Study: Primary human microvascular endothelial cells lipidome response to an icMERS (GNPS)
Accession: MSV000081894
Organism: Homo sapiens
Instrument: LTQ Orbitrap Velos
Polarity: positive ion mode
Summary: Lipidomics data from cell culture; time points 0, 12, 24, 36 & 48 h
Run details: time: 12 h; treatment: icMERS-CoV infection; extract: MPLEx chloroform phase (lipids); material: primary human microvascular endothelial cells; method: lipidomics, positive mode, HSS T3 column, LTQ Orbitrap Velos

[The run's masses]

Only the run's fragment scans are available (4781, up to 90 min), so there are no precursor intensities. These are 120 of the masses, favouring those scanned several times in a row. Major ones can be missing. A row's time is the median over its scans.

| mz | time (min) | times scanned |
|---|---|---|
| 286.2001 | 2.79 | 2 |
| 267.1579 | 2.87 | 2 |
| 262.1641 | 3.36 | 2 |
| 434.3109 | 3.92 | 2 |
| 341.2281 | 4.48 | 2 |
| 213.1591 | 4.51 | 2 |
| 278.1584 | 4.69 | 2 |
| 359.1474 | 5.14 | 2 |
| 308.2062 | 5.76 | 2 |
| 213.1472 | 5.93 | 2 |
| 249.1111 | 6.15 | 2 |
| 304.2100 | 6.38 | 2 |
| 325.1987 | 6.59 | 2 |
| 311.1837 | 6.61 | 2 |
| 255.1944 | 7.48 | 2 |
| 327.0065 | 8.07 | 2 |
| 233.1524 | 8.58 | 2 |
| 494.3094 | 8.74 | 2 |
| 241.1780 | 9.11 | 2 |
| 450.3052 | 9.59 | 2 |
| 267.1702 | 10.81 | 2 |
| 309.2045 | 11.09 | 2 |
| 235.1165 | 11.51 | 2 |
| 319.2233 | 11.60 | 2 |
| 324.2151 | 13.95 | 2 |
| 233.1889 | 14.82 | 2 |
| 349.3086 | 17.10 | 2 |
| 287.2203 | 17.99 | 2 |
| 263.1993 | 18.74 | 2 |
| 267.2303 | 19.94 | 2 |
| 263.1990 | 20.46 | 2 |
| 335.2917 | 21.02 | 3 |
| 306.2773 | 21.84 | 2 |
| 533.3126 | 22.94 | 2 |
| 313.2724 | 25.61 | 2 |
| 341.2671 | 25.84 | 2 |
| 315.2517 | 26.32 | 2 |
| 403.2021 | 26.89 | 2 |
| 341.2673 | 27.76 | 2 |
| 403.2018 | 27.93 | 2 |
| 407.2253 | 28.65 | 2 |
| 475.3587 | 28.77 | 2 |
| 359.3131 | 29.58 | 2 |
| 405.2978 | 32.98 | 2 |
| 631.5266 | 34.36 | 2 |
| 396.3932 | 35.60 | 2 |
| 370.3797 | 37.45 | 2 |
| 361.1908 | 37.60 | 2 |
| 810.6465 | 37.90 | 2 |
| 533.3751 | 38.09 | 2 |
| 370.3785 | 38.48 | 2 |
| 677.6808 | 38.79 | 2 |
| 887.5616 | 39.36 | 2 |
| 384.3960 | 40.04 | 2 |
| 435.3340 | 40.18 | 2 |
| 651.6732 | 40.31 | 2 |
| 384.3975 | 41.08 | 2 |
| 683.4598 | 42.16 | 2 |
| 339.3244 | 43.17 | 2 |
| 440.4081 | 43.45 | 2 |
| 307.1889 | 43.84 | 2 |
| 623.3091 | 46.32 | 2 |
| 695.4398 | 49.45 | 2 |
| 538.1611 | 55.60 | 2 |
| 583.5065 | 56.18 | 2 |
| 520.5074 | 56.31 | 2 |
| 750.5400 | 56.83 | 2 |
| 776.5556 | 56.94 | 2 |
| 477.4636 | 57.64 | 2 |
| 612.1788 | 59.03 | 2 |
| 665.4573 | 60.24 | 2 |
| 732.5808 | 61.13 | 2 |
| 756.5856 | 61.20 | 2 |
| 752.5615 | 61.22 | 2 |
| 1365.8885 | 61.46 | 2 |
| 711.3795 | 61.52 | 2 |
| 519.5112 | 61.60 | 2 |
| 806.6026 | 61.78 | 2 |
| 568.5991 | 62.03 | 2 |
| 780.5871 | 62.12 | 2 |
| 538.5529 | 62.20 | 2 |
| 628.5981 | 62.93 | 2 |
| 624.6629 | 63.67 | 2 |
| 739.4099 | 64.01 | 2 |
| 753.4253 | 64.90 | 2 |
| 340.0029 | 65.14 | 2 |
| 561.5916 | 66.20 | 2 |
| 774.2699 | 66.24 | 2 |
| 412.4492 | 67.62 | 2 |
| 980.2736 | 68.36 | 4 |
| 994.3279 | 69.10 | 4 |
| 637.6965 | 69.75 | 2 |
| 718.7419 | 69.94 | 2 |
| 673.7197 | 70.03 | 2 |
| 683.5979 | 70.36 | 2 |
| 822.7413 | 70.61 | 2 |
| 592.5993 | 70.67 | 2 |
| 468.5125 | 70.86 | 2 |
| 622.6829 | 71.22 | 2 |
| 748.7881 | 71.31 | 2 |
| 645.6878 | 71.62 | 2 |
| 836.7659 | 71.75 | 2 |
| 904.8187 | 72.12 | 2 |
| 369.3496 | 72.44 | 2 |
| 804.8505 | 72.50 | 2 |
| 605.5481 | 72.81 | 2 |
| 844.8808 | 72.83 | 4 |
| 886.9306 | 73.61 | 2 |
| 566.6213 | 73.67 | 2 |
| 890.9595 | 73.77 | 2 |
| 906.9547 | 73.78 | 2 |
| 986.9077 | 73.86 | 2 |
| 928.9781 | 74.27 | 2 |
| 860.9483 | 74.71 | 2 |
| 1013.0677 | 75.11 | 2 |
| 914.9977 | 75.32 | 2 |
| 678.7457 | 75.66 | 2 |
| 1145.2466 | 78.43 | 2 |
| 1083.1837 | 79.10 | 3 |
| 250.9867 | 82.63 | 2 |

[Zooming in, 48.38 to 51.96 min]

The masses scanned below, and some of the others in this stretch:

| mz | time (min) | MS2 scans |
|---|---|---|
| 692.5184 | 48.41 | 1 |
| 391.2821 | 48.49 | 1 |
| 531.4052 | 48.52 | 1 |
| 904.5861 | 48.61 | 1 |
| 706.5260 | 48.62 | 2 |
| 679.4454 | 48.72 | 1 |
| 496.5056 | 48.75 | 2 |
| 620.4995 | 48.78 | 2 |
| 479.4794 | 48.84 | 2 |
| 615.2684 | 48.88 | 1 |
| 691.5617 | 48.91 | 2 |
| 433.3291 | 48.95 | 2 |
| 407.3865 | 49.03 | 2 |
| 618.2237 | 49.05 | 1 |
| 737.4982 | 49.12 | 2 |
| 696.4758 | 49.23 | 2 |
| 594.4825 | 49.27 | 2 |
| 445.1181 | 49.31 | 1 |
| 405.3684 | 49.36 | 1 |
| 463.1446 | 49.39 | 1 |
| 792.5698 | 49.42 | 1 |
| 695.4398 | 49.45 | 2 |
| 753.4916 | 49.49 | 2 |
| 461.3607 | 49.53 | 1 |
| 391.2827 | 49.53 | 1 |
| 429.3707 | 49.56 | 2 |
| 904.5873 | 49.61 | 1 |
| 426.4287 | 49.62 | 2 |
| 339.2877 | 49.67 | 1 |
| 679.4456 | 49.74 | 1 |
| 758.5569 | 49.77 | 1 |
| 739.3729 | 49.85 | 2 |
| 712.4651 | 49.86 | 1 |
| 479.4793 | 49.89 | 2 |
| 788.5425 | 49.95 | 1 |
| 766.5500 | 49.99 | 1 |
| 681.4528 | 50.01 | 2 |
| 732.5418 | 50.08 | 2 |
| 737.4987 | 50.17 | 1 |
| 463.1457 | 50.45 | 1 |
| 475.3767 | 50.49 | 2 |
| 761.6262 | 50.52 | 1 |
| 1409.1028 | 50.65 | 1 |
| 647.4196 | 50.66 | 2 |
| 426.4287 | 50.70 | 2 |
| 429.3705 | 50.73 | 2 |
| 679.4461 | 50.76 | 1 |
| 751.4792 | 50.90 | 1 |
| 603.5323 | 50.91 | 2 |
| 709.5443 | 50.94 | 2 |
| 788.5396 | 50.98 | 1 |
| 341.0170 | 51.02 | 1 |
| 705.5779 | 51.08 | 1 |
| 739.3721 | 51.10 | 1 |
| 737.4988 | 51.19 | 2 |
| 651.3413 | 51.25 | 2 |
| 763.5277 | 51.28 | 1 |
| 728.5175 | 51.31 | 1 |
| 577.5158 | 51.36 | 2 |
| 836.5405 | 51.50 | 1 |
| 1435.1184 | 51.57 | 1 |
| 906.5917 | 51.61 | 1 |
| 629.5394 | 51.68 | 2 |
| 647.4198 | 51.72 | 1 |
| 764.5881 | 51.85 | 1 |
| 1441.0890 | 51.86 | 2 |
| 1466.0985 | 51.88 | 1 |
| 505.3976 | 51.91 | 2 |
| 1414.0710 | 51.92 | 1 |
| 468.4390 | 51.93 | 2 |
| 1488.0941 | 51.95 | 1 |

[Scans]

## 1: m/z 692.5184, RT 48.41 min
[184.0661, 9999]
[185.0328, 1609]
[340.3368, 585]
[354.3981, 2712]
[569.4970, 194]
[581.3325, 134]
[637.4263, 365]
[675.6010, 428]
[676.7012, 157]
Best ion formula, uncertain: C37H75NO8P+. A better scan would help confirm this.

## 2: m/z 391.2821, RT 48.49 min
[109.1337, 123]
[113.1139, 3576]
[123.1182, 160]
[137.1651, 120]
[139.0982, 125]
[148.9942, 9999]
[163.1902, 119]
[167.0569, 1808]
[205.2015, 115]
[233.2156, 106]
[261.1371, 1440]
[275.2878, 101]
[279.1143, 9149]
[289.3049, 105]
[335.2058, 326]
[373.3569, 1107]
Best ion formula, uncertain: C24H39O4+. A better scan would help confirm this. Some main peaks are unassigned, so the spectrum may be mixed.

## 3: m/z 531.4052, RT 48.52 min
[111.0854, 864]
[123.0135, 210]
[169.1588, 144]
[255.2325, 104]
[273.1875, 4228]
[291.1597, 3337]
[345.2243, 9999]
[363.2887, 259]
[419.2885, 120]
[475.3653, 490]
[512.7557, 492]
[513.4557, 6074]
Best ion formula, uncertain: C30H59O5S+. A better scan would help confirm this. Some main peaks are unassigned, so the spectrum may be mixed.

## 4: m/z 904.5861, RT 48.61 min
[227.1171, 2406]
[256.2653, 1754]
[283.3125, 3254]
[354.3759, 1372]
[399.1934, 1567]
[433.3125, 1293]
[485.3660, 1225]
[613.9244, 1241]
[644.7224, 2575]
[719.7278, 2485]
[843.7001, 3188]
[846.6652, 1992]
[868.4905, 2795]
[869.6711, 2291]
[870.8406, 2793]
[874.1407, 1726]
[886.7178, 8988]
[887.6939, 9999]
Best ion formula, uncertain: C47H87NO13P+. Some main peaks are unassigned, so the spectrum may be mixed.

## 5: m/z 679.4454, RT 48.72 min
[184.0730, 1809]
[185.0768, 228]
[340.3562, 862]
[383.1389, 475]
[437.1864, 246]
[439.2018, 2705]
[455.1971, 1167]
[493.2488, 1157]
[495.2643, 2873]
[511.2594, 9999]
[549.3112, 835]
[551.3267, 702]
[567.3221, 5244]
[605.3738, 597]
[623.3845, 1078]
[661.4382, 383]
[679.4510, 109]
Best ion formula, uncertain: C42H64O5P+.
Structure candidates for C42H63O5P [M+H]+, most likely first: CC(C)(C)c1ccc(OP(=O)(Oc2ccc(C(C)(C)C)cc2C(C)(C)C)Oc2ccc(C(C)(C)CO)cc2C(C)(C)C)c(C(C)(C)C)c1 (in silico) 0.14 | other 0.86
Fragment ions: 679.4510 C42H64O5P+ precursor | 623.3845 C38H56O5P+ loss of C4H8 | 605.3738 C38H54O4P+ loss of C4H10O | 567.3221 C34H48O5P+ | 551.3267 C34H48O4P+ | 549.3112 C34H46O4P+ | 511.2594 C30H40O5P+ | 495.2643 C30H40O4P+ | 493.2488 C30H38O4P+ | 455.1971 C26H32O5P+ | 439.2018 C26H32O4P+ | 383.1389 C22H24O4P+

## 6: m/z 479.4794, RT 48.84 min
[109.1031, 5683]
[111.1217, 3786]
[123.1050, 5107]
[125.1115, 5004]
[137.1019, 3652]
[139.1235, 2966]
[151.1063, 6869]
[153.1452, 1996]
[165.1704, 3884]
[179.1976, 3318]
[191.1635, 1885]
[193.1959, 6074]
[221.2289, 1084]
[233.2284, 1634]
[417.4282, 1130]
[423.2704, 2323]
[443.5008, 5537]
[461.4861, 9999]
Best ion formula, uncertain: C32H63O2+. A better scan would help confirm this. Some main peaks are unassigned, so the spectrum may be mixed.

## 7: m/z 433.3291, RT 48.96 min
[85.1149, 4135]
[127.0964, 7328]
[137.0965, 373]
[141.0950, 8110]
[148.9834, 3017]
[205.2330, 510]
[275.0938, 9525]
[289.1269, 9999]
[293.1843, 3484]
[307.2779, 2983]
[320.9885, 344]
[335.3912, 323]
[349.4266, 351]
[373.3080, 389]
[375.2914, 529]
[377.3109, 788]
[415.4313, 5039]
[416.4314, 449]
The ion is C27H45O4+. A better scan would help confirm this. Some main peaks are unassigned, so the spectrum may be mixed.

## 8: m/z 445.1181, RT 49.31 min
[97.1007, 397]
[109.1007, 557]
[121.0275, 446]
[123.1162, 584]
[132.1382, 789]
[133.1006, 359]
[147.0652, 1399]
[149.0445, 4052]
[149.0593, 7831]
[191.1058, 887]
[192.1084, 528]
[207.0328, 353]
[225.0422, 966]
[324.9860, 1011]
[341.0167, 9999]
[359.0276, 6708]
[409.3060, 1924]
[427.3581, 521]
Reads as siloxane background ion.

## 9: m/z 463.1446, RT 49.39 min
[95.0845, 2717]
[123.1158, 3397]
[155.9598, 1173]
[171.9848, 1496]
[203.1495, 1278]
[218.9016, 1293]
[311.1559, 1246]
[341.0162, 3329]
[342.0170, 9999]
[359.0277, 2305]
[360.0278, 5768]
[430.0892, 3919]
Small ions: 123.1158 C9H15+, 95.0845 C7H11+.

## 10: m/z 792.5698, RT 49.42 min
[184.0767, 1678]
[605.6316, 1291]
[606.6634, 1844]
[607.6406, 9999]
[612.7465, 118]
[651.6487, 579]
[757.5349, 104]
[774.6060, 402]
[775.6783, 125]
Best ion formula, uncertain: C42H83NO10P+. A better scan would help confirm this.

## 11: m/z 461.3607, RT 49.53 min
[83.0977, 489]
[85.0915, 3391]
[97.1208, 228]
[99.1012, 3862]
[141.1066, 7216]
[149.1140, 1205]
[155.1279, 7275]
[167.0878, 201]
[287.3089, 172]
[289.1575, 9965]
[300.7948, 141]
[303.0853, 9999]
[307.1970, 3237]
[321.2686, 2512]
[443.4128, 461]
Best ion formula, uncertain: C29H49O4+. A better scan would help confirm this. Some main peaks are unassigned, so the spectrum may be mixed.

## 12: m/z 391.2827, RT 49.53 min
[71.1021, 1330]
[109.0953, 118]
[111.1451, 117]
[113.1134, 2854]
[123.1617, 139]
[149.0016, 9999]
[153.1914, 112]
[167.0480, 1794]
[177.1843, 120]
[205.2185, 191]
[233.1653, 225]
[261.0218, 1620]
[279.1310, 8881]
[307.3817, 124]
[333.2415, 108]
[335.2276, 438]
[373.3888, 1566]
The ion is C24H39O4+. A better scan would help confirm this. Some main peaks are unassigned, so the spectrum may be mixed.

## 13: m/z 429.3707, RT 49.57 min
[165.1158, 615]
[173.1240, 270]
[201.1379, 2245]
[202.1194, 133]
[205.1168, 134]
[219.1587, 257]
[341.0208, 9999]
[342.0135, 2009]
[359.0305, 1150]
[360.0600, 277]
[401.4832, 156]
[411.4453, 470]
Reads as siloxane background ion. A better scan would help confirm this.

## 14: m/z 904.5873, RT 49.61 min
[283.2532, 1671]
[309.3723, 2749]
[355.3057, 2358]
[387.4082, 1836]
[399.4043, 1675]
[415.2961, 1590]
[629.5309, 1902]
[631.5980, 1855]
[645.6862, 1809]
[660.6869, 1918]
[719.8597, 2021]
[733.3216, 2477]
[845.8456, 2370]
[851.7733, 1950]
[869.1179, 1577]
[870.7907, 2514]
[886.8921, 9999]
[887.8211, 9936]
Best ion formula, uncertain: C47H87NO13P+. Some main peaks are unassigned, so the spectrum may be mixed.

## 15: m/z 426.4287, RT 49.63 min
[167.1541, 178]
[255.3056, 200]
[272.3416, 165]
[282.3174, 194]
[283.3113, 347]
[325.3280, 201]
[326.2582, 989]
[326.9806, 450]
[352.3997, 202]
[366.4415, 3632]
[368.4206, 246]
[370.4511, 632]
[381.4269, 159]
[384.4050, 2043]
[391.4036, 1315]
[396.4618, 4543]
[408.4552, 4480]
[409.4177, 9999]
Best ion formula, uncertain: C27H56NO2+. A better scan would help confirm this. Some main peaks are unassigned, so the spectrum may be mixed.

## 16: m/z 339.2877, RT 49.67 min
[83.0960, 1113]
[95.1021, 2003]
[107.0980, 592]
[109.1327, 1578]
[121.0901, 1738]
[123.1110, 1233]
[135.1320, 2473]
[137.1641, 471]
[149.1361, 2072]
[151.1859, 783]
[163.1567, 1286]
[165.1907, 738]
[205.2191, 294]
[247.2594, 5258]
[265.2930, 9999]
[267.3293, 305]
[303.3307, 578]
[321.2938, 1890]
The ion is C21H39O3+. A better scan would help confirm this.

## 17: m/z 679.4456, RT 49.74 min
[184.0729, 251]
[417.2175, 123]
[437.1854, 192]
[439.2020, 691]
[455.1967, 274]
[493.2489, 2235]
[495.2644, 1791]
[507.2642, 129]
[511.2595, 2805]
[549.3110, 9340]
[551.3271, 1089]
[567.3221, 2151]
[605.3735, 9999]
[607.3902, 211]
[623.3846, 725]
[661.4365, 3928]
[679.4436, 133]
Losses from the precursor: H2O to 661.4365. Candidate ion formulas, none certain: C42H64O5P+, score 0.48; C32H63N4O11+, score 0.15.

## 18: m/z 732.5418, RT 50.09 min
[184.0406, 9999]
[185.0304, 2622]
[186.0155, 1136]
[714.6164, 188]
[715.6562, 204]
Candidate ion formulas, none certain: C40H80NO6P2+, score 0.15.

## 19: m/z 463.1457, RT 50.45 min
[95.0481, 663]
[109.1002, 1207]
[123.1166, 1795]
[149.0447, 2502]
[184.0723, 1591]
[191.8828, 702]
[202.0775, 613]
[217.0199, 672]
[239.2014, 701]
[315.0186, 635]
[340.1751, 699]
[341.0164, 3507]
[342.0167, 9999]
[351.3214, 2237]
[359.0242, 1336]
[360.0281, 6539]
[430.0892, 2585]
Small ions: 123.1166 C9H15+, 109.1002 C8H13+.

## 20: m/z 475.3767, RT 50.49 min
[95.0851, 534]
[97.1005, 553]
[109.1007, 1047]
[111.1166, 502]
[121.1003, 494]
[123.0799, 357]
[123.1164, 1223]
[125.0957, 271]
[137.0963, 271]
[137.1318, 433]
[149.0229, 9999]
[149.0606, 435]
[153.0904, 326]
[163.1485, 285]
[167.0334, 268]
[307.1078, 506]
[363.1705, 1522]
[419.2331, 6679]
Ion C30H51O4+, likely [M+H]+ of C30H50O4; structure open. A better scan would help confirm this.
Structure candidates for C30H50O4 [M+H]+, most likely first: Diundecyl phthalate, CCCCCCCCCCCOC(=O)c1ccccc1C(=O)OCCCCCCCCCCC 0.06 | 2-docosoxycarbonylbenzoic acid, CCCCCCCCCCCCCCCCCCCCCCOC(=O)c1ccccc1C(=O)O 0.05 | other 0.89
Fragment ions: 149.0229 C8H5O3+ | 137.1318 C10H17+ | 123.1164 C9H15+ | 121.1003 C9H13+ | 111.1166 C8H15+ | 109.1007 C8H13+ | 97.1005 C7H13+ | 95.0851 C7H11+

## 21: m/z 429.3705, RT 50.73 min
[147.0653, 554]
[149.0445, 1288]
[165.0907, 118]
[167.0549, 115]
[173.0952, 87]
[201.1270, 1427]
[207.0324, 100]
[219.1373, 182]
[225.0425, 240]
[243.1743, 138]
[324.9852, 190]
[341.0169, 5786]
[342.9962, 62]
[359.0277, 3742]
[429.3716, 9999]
Reads as siloxane background ion.

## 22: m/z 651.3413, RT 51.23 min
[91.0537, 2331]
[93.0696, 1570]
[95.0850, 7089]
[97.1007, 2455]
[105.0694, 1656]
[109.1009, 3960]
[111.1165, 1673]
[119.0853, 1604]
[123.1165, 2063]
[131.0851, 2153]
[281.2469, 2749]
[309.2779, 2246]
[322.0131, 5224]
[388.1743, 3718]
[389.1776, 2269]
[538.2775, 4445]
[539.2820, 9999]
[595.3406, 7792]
Small ions: 131.0851 C10H11+, 123.1165 C9H15+, 119.0853 C9H11+, 111.1165 C8H15+, 109.1009 C8H13+, 105.0694 C8H9+, 97.1007 C7H13+, 95.0850 C7H11+, 93.0696 C7H9+, 91.0537 C7H7+. Possible markers: 91.0537 (benzyl or tropylium).

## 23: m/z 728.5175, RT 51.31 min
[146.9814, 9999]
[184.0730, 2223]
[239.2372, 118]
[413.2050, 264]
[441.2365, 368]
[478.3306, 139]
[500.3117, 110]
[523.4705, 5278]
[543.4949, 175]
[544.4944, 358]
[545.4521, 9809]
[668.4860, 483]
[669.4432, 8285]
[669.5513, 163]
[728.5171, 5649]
Ion C38H76NNaO8P+, likely [M+Na]+ of C38H76NO8P; structure open. Class: Glycerophospholipids.
Fragment ions: 728.5171 C38H76NNaO8P+ precursor | 669.4432 C35H67NaO8P+ loss of C3H9N | 146.9814 C2H5NaO4P+

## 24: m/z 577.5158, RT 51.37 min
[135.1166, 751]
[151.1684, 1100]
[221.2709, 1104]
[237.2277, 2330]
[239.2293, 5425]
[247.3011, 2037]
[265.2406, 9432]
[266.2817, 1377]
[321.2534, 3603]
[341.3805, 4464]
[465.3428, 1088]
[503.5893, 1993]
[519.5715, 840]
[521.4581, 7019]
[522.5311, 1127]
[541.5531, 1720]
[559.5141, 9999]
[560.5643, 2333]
The ion is C37H69O4+. A better scan would help confirm this.

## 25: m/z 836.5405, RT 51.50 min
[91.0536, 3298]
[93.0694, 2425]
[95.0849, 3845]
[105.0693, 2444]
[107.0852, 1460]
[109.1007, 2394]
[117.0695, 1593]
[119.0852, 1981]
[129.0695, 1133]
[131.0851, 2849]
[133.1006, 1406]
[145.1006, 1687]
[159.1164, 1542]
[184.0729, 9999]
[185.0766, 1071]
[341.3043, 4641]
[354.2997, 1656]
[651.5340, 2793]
Lipid PS 40:6 (C46H78NO10P, [M+H]+); chains and positions are not fixed.
Fragment ions: 651.5340 C43H71O4+ | 354.2997 C21H40NO3+ | 341.3043 C21H41O3+ | 184.0729 C5H15NO4P+ | 159.1164 C12H15+ | 145.1006 C11H13+ | 133.1006 C10H13+ | 131.0851 C10H11+ | 129.0695 C10H9+ | 119.0852 C9H11+ | 117.0695 C9H9+ | 109.1007 C8H13+ | 107.0852 C8H11+ | 105.0693 C8H9+ | 95.0849 C7H11+ | 93.0694 C7H9+ | 91.0536 C7H7+

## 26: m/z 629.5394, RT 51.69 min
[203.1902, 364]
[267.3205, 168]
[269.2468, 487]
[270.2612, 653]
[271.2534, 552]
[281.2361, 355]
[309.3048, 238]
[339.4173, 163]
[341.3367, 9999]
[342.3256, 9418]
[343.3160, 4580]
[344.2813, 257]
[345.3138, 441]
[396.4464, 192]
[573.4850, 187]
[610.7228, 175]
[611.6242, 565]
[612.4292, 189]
Best ion formula, uncertain: C41H71O4+. What was isolated is the M+2 isotope of that ion.

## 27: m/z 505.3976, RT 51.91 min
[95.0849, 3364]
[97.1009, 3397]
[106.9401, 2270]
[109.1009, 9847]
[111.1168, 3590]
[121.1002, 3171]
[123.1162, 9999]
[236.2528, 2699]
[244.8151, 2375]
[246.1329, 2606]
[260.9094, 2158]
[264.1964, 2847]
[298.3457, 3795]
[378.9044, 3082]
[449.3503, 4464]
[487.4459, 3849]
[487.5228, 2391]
Best ion formula, uncertain: C30H53N2O4+.
Structure candidates for C30H52N2O4 [M+H]+, most likely first: bis(3-cyclohexyl-3-pentylazetidin-1-yl), CCCCCC1(C2CCCCC2)CN(OC(=O)C(=O)ON2CC(CCCCC)(C3CCCCC3)C2)C1 0.34 | other 0.66
Fragment ions: 298.3457 C20H44N+ | 123.1162 C9H15+ | 121.1002 C9H13+ | 111.1168 C8H15+ | 109.1009 C8H13+ | 97.1009 C7H13+ | 95.0849 C7H11+

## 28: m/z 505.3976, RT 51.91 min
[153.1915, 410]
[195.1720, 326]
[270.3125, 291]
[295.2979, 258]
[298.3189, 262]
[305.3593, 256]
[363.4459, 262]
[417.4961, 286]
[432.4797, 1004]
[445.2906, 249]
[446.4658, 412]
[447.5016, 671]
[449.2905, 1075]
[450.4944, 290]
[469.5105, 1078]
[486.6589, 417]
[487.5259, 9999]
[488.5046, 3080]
Best ion formula, uncertain: C30H53N2O4+. A better scan would help confirm this.

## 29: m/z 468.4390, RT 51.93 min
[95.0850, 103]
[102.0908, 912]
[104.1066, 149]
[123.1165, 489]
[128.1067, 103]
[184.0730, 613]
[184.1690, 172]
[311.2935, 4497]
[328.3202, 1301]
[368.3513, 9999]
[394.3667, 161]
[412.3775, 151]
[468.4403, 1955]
[M+H]+ of C29H57NO3; probably CCCCCCCCCCCCCCCCCC(=O)OCCN1C(C)(C)CC(O)CC1(C)C or a near isomer. Class: Fatty Acyls.
Fragment ions: 468.4403 C29H58NO3+ precursor | 368.3513 C23H46NO2+ | 328.3202 C20H42NO2+ | 311.2935 C20H39O2+ | 123.1165 C9H15+ | 102.0908 C5H12NO+

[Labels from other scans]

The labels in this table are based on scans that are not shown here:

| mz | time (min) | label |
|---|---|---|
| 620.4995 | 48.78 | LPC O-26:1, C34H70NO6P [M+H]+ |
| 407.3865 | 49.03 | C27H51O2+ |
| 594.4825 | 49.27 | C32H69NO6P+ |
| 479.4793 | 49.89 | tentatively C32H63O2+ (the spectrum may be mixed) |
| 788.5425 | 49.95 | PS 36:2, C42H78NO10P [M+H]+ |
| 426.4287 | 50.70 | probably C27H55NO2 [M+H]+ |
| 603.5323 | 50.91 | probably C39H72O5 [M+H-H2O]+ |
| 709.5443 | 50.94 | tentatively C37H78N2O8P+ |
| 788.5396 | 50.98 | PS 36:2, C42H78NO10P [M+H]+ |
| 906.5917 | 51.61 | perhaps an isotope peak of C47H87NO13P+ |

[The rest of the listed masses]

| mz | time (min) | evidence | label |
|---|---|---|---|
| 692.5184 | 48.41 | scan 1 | tentatively C37H75NO8P+ |
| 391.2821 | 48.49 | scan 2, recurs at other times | tentatively C24H39O4+ (the spectrum may be mixed) (perhaps background, or a peak's tail) |
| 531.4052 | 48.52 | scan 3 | tentatively C30H59O5S+ (the spectrum may be mixed) |
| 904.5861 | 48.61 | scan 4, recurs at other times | tentatively C47H87NO13P+ (the spectrum may be mixed) (perhaps background, or a peak's tail) |
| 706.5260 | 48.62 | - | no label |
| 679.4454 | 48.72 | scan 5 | tentatively C42H64O5P+ |
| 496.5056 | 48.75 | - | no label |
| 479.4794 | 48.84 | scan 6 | tentatively C32H63O2+ (the spectrum may be mixed) |
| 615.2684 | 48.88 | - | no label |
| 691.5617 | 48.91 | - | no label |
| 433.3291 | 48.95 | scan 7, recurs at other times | probably C27H45O4+ (the spectrum may be mixed) (perhaps background, or a peak's tail) |
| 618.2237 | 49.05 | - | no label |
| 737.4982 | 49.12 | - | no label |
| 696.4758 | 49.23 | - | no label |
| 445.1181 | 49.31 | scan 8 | probably a siloxane background ion |
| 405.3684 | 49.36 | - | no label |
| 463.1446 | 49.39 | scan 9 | no label |
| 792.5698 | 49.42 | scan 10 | tentatively C42H83NO10P+ |
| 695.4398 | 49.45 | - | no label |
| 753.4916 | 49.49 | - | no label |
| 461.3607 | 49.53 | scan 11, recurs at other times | tentatively C29H49O4+ (the spectrum may be mixed) (perhaps background, or a peak's tail) |
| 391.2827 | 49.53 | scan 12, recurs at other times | probably C24H39O4+ (the spectrum may be mixed) (perhaps background, or a peak's tail) |
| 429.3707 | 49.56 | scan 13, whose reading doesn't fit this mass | no label |
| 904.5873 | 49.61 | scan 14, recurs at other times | tentatively C47H87NO13P+ (the spectrum may be mixed) (perhaps background, or a peak's tail) |
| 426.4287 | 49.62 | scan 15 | tentatively C27H56NO2+ (the spectrum may be mixed) |
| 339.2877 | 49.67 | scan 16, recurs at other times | probably C21H39O3+ (perhaps background, or a peak's tail) |
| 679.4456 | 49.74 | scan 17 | no label |
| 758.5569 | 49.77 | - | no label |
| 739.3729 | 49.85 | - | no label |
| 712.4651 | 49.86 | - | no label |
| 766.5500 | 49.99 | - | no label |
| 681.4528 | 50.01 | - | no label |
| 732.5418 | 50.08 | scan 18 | no label |
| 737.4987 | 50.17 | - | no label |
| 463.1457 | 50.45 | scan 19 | no label |
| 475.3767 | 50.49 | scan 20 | probably C30H50O4 [M+H]+ |
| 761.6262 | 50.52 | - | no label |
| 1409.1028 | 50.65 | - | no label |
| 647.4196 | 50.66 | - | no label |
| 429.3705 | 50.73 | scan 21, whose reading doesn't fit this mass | no label |
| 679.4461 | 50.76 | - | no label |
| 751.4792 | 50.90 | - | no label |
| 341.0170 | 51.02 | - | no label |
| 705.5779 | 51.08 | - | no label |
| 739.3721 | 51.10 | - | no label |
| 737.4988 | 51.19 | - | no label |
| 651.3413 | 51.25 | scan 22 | no label |
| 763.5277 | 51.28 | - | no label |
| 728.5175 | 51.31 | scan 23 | probably C38H76NO8P [M+Na]+ |
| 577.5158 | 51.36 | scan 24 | probably C37H69O4+ |
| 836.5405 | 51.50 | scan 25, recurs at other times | PS 40:6, C46H78NO10P [M+H]+ (perhaps background, or a peak's tail) |
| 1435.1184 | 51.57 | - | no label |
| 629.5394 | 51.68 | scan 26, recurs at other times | perhaps an isotope peak of C41H71O4+ (perhaps background, or a peak's tail) |
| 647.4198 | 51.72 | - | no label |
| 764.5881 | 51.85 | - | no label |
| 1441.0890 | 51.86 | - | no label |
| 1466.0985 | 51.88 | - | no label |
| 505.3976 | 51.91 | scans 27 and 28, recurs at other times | tentatively C30H53N2O4+ (perhaps background, or a peak's tail) |
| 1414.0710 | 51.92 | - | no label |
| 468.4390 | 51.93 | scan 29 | likely CCCCCCCCCCCCCCCCCC(=O)OCCN1C(C)(C)CC(O)CC1(C)C or an isomer, C29H57NO3 [M+H]+, usually a lab contaminant |
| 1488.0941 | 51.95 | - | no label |